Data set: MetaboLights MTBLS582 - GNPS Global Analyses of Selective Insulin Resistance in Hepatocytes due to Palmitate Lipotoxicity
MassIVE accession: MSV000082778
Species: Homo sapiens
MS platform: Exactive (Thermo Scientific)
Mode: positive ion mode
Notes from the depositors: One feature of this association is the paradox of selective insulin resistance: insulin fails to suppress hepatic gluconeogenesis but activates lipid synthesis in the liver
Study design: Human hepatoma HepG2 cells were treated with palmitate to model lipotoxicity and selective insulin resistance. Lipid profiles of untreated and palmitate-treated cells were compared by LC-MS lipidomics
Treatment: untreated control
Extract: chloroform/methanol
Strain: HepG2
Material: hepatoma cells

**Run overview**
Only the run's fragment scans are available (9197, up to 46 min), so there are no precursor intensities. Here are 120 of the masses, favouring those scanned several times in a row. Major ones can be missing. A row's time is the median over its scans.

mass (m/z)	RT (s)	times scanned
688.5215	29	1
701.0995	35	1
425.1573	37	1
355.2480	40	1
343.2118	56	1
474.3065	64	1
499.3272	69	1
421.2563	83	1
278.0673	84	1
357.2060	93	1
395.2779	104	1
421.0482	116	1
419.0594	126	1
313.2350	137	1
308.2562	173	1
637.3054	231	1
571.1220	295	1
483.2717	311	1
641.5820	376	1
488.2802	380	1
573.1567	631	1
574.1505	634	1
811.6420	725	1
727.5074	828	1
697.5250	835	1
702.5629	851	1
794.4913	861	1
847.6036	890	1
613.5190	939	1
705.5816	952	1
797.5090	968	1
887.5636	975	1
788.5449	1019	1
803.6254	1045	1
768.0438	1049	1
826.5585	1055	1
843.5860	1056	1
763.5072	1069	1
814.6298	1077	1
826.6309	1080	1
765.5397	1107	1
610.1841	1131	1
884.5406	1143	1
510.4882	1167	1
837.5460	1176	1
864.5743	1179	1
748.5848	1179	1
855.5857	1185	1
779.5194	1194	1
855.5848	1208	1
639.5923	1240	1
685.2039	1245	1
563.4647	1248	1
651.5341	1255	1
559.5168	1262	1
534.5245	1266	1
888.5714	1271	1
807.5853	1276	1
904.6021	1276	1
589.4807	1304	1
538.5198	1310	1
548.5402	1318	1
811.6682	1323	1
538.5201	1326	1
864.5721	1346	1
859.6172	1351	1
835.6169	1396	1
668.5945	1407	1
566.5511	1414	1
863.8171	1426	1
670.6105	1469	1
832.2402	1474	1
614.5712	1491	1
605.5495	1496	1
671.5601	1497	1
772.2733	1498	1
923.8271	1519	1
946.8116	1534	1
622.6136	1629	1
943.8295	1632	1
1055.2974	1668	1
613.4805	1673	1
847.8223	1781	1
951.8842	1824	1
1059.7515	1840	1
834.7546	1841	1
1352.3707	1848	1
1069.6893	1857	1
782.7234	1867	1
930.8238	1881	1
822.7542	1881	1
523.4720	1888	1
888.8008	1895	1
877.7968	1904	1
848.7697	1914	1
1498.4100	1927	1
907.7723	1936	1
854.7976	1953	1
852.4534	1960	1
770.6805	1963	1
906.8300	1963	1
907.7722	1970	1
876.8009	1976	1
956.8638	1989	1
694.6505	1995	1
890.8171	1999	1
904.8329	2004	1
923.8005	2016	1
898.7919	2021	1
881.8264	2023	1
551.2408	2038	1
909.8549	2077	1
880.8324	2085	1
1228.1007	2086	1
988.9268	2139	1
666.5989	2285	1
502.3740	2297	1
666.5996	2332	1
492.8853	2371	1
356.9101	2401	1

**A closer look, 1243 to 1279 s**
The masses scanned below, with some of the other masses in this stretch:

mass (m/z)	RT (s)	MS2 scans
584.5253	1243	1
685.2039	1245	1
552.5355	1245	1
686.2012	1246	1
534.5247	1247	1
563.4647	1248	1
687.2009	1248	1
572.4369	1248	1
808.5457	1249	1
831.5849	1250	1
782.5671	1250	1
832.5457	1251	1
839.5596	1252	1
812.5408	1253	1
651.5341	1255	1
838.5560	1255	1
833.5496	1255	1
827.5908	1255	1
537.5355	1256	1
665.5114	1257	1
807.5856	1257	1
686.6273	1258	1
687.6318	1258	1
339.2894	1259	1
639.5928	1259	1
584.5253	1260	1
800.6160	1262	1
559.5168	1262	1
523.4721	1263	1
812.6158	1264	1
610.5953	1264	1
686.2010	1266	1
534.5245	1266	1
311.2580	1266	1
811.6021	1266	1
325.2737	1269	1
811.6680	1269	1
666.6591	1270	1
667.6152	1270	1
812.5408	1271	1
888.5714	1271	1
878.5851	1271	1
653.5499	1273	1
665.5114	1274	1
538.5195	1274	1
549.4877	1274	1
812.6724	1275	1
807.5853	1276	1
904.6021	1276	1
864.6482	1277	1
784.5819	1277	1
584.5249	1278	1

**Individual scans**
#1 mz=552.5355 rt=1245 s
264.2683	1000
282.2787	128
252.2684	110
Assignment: Level 3: Cer 18:1;O2/17:0 | C35H69NO3 | [M+H]+.

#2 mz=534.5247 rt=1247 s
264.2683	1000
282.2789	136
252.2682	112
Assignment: Cer 18:1;O2/17:0, C35H69NO3, [M+H-H2O]+; ceramide by its class-specific fragments.

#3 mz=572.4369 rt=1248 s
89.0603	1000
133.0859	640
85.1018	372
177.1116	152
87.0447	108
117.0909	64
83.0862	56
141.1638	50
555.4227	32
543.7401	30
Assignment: C28H62NO10+; most likely C28H58O10 as [M+NH4]+. No structure assigned.
Annotated peaks: 141.1638 C10H21+; 133.0859 C6H13O3+; 117.0909 C6H13O2+; 89.0603 C4H9O2+; 87.0447 C4H7O2+; 85.1018 C6H13+; 83.0862 C6H11+
Candidates for C28H58O10 [M+NH4]+, with the chance of each: CCCCCCCCCCOCCOCCOCCOCCOCCOCCOCCOCCOCCO 0.41; CC(C)CCCCCCCOCCOCCOCCOCCOCCOCCOCCOCCOCCO 0.05; something else 0.54

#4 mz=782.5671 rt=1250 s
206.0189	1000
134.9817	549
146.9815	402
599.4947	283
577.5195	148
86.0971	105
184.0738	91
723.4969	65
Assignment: Best ion formula, uncertain: C42H82NNaO8P+.
Annotated peaks: 723.4969 C39H73NaO8P+ loss of C3H9N; 206.0189 C4H10NNaO5P+; 146.9815 C2H5NaO4P+; 134.9817 CH5NaO4P+; 86.0971 C5H12N+

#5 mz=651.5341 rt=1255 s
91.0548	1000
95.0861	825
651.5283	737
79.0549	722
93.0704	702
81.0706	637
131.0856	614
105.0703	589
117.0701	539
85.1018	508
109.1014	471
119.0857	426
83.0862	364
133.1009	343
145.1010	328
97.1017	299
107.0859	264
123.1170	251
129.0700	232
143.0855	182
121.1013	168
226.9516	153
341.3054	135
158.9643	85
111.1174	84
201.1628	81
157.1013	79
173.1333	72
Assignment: Tentative formulas, best first: C43H71O4+ 0.77. Top candidate: [M+H]+ of C43H70O4. Under C43H71O4+: assigned product ions: 341.3054 C21H41O3+, 173.1333 C13H17+, 157.1013 C12H13+, 145.1010 C11H13+, 143.0855 C11H11+, 133.1009 C10H13+, 131.0856 C10H11+, 129.0700 C10H9+, 123.1170 C9H15+, 121.1013 C9H13+, 119.0857 C9H11+, 117.0701 C9H9+, 111.1174 C8H15+, 109.1014 C8H13+, 107.0859 C8H11+, 105.0703 C8H9+, 97.1017 C7H13+, 95.0861 C7H11+, 93.0704 C7H9+, 91.0548 C7H7+, 85.1018 C6H13+, 83.0862 C6H11+, 81.0706 C6H9+, 79.0549 C6H7+.

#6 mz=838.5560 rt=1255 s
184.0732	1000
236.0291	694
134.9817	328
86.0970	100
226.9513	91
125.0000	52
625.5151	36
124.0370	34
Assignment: Best ion formula, uncertain: C44H82NNaO10P+. Class: Glycerophospholipids.
Annotated peaks: 134.9817 CH5NaO4P+; 86.0970 C5H12N+

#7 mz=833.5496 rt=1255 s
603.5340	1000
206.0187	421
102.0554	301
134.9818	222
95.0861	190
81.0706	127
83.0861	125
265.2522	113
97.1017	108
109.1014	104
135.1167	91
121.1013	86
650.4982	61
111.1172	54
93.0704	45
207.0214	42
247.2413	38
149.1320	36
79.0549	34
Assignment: By mass alone: 121.1013 C9H13+, 111.1172 C8H15+, 109.1014 C8H13+, 102.0554 C4H8NO2+, 97.1017 C7H13+, 95.0861 C7H11+, 83.0861 C6H11+, 81.0706 C6H9+.

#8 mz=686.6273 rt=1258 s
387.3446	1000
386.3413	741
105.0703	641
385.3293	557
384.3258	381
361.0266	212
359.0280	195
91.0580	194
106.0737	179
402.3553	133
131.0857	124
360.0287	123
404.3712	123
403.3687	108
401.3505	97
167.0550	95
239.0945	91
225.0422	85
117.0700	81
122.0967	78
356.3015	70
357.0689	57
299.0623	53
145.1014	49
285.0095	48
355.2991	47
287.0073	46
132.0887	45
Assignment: By mass alone: 131.0857 C10H11+, 122.0967 C8H12N+, 117.0700 C9H9+, 105.0703 C8H9+.

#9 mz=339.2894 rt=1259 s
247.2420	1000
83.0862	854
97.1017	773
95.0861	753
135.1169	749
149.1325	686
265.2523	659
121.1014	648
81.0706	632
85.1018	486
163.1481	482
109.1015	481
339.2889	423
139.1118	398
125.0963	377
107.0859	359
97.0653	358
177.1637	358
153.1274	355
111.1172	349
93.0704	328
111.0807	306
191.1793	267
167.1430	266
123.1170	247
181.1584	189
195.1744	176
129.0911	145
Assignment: The ion is C21H39O3+. Class: Glycerolipids. Possibly formed in the source.
Annotated peaks: 339.2889 C21H39O3+ (precursor); 247.2420 C18H31+ loss of C3H8O3; 195.1744 C13H23O+; 191.1793 C14H23+; 181.1584 C12H21O+; 177.1637 C13H21+; 167.1430 C11H19O+; 163.1481 C12H19+; 153.1274 C10H17O+; 149.1325 C11H17+; 139.1118 C9H15O+; 135.1169 C10H15+; 129.0911 C7H13O2+; 125.0963 C8H13O+; 123.1170 C9H15+; 121.1014 C9H13+; 111.1172 C8H15+; 111.0807 C7H11O+; 109.1015 C8H13+; 107.0859 C8H11+; 97.1017 C7H13+; 97.0653 C6H9O+; 95.0861 C7H11+; 93.0704 C7H9+; 85.1018 C6H13+; 83.0862 C6H11+; 81.0706 C6H9+

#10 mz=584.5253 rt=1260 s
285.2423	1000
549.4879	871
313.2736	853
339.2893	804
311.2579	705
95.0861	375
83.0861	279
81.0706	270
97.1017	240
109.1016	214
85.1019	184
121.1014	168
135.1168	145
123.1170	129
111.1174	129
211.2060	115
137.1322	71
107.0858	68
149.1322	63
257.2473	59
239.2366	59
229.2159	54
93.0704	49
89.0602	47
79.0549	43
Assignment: Level 3: DG 32:1 | C35H66O5 | [M+NH4]+. Only the total of carbons and double bonds is known.
Annotated peaks: 211.2060 C14H27O+; 149.1322 C11H17+; 137.1322 C10H17+; 135.1168 C10H15+; 123.1170 C9H15+; 121.1014 C9H13+; 111.1174 C8H15+; 109.1016 C8H13+; 107.0858 C8H11+; 97.1017 C7H13+; 95.0861 C7H11+; 93.0704 C7H9+; 85.1019 C6H13+; 83.0861 C6H11+; 81.0706 C6H9+; 79.0549 C6H7+

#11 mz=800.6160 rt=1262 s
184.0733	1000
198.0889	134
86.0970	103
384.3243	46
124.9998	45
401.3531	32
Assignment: The ion is C45H87NO8P+.
Annotated peaks: 198.0889 C6H17NO4P+; 184.0733 C5H15NO4P+; 124.9998 C2H6O4P+; 86.0970 C5H12N+

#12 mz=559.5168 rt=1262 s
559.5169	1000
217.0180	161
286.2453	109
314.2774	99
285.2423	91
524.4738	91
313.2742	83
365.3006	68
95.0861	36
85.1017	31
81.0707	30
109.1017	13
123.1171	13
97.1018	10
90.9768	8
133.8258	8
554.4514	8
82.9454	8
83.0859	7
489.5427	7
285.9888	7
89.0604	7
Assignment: The ion is C34H68N2NaO2+. Another ion of the same compound would help confirm this.

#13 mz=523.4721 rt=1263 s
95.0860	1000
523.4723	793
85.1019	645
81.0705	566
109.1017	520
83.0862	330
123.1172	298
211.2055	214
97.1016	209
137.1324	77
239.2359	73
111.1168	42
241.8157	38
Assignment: Best ion formula, uncertain: C33H63O4+.
Annotated peaks: 523.4723 C33H63O4+ (precursor); 211.2055 C14H27O+; 137.1324 C10H17+; 123.1172 C9H15+; 111.1168 C8H15+; 109.1017 C8H13+; 97.1016 C7H13+; 95.0860 C7H11+; 85.1019 C6H13+; 83.0862 C6H11+; 81.0705 C6H9+

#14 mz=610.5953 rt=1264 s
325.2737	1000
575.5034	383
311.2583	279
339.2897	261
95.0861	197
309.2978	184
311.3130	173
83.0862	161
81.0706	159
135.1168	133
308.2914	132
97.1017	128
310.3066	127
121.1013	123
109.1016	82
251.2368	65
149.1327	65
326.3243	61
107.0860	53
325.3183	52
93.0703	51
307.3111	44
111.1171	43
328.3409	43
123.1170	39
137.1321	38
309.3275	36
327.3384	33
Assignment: The ion is C38H77N2O3+. The selected precursor is its M+1 isotope peak.

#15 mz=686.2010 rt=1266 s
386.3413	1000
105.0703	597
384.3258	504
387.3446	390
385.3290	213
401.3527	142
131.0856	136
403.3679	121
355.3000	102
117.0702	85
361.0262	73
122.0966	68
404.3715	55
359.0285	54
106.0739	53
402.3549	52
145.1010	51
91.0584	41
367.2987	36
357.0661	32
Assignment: By mass alone: 131.0856 C10H11+, 122.0966 C8H12N+, 117.0702 C9H9+, 105.0703 C8H9+.

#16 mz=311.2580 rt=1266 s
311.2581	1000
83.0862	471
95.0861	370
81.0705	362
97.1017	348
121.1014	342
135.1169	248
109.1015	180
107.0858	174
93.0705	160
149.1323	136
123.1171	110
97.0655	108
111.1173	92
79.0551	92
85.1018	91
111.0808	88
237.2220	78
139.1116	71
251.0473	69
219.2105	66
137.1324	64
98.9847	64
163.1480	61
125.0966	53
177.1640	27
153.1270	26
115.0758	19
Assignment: The ion is C19H35O3+.
Annotated peaks: 311.2581 C19H35O3+ (precursor); 237.2220 C16H29O+ loss of C3H6O2; 177.1640 C13H21+; 163.1480 C12H19+; 153.1270 C10H17O+; 149.1323 C11H17+; 139.1116 C9H15O+; 137.1324 C10H17+; 135.1169 C10H15+; 125.0966 C8H13O+; 123.1171 C9H15+; 121.1014 C9H13+; 115.0758 C6H11O2+; 111.1173 C8H15+; 111.0808 C7H11O+; 109.1015 C8H13+; 107.0858 C8H11+; 97.1017 C7H13+; 97.0655 C6H9O+; 95.0861 C7H11+; 93.0705 C7H9+; 85.1018 C6H13+; 83.0862 C6H11+; 81.0705 C6H9+; 79.0551 C6H7+

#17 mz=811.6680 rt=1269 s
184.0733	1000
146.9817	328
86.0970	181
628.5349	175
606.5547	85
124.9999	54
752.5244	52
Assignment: [M+H]+ of SM 42:3;O2, C47H91N2O6P.
Annotated peaks: 184.0733 C5H15NO4P+; 124.9999 C2H6O4P+; 86.0970 C5H12N+

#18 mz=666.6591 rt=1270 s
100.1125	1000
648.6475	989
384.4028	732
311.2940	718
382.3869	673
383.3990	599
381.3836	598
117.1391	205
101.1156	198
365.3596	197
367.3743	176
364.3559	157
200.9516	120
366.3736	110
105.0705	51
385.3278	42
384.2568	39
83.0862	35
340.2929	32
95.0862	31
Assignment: Best ion formula, uncertain: C42H85N2O3+. The selected precursor is its M+1 isotope peak.

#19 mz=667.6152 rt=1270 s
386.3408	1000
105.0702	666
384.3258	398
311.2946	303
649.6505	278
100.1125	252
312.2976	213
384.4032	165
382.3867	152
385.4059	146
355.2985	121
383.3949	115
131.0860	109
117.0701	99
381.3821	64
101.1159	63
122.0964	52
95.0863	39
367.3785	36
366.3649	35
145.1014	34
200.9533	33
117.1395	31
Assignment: By mass alone: 131.0860 C10H11+, 122.0964 C8H12N+, 117.0701 C9H9+, 105.0702 C8H9+, 100.1125 C6H14N+.

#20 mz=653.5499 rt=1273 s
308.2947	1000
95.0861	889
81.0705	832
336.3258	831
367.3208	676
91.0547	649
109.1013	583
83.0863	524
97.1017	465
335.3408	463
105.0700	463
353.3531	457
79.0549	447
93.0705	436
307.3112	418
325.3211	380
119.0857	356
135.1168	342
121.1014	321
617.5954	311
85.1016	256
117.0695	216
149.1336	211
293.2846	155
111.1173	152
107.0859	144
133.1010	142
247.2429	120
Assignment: Best ion formula, uncertain: C43H73O4+.
Annotated peaks: 367.3208 C23H43O3+; 293.2846 C20H37O+; 247.2429 C18H31+; 149.1336 C11H17+; 135.1168 C10H15+; 133.1010 C10H13+; 121.1014 C9H13+; 119.0857 C9H11+; 117.0695 C9H9+; 111.1173 C8H15+; 109.1013 C8H13+; 107.0859 C8H11+; 105.0700 C8H9+; 97.1017 C7H13+; 95.0861 C7H11+; 93.0705 C7H9+; 91.0547 C7H7+; 85.1016 C6H13+; 83.0863 C6H11+; 81.0705 C6H9+; 79.0549 C6H7+

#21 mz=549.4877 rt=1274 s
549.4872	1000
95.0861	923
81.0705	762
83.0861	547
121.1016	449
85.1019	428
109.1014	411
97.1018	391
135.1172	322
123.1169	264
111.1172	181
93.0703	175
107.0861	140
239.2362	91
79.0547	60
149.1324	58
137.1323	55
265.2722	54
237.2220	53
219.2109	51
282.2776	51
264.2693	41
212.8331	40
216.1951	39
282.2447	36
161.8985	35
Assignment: The ion is C35H65O4+.
Annotated peaks: 549.4872 C35H65O4+ (precursor); 237.2220 C16H29O+; 219.2109 C16H27+; 149.1324 C11H17+; 137.1323 C10H17+; 135.1172 C10H15+; 123.1169 C9H15+; 121.1016 C9H13+; 111.1172 C8H15+; 109.1014 C8H13+; 107.0861 C8H11+; 97.1018 C7H13+; 95.0861 C7H11+; 93.0703 C7H9+; 85.1019 C6H13+; 83.0861 C6H11+; 81.0705 C6H9+; 79.0547 C6H7+

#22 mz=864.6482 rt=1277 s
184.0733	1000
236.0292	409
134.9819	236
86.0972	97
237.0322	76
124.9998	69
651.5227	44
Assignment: phosphatidylcholine; PC 42:5; C50H90NO8P; [M+H]+.
Annotated peaks: 184.0733 C5H15NO4P+; 124.9998 C2H6O4P+; 86.0972 C5H12N+

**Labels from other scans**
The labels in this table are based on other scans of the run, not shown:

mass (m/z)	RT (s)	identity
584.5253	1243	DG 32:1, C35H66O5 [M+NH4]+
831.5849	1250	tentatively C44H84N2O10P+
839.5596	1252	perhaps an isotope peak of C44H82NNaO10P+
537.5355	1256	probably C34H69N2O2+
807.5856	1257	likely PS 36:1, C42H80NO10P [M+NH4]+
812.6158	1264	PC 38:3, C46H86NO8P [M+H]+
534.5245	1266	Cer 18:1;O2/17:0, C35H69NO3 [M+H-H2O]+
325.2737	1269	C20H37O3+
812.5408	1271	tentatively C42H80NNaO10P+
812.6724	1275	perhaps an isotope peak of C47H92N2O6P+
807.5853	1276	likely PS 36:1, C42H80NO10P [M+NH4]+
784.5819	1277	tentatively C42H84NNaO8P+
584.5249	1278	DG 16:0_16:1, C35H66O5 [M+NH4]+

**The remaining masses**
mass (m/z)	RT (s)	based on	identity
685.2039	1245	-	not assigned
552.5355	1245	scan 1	Cer 18:1;O2/17:0, C35H69NO3 [M+H]+
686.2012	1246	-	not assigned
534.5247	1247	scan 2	Cer 18:1;O2/17:0, C35H69NO3 [M+H-H2O]+
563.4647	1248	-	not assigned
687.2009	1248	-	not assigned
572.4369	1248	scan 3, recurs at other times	probably C28H58O10 [M+NH4]+ (perhaps background, or a peak's tail)
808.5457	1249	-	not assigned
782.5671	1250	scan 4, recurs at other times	tentatively C42H82NNaO8P+ (perhaps background, or a peak's tail)
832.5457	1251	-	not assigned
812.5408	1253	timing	probably [M+Na]+ of the molecule that gives 807.5856 (likely PS 36:1)
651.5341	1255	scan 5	not assigned
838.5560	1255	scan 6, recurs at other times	tentatively C44H82NNaO10P+ (perhaps background, or a peak's tail)
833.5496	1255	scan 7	not assigned
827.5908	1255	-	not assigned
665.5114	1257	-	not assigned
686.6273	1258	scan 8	not assigned
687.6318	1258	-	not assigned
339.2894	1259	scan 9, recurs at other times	C21H39O3+ (perhaps background, or a peak's tail)
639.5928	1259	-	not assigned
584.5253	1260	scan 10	DG 32:1, C35H66O5 [M+NH4]+
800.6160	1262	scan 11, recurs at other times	C45H87NO8P+ (perhaps background, or a peak's tail)
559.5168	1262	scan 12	probably C34H68N2NaO2+
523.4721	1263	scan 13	tentatively C33H63O4+
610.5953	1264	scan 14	perhaps an isotope peak of C38H77N2O3+
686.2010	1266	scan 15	not assigned
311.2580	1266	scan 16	C19H35O3+
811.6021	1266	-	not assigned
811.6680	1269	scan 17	SM 42:3;O2, C47H91N2O6P [M+H]+
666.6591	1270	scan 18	perhaps an isotope peak of C42H85N2O3+
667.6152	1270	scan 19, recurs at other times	not assigned (perhaps background, or a peak's tail)
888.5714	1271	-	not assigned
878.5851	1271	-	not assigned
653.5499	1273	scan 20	tentatively C43H73O4+
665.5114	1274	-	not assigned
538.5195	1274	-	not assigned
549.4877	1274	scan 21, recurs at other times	C35H65O4+ (perhaps background, or a peak's tail)
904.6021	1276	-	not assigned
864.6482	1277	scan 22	PC 42:5, C50H90NO8P [M+H]+

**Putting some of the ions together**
- At 1257 s, 2 masses probably come from one molecule, likely PS 36:1 (C42H80NO10P): 807.5856 [M+NH4]+ and 812.5408 [M+Na]+.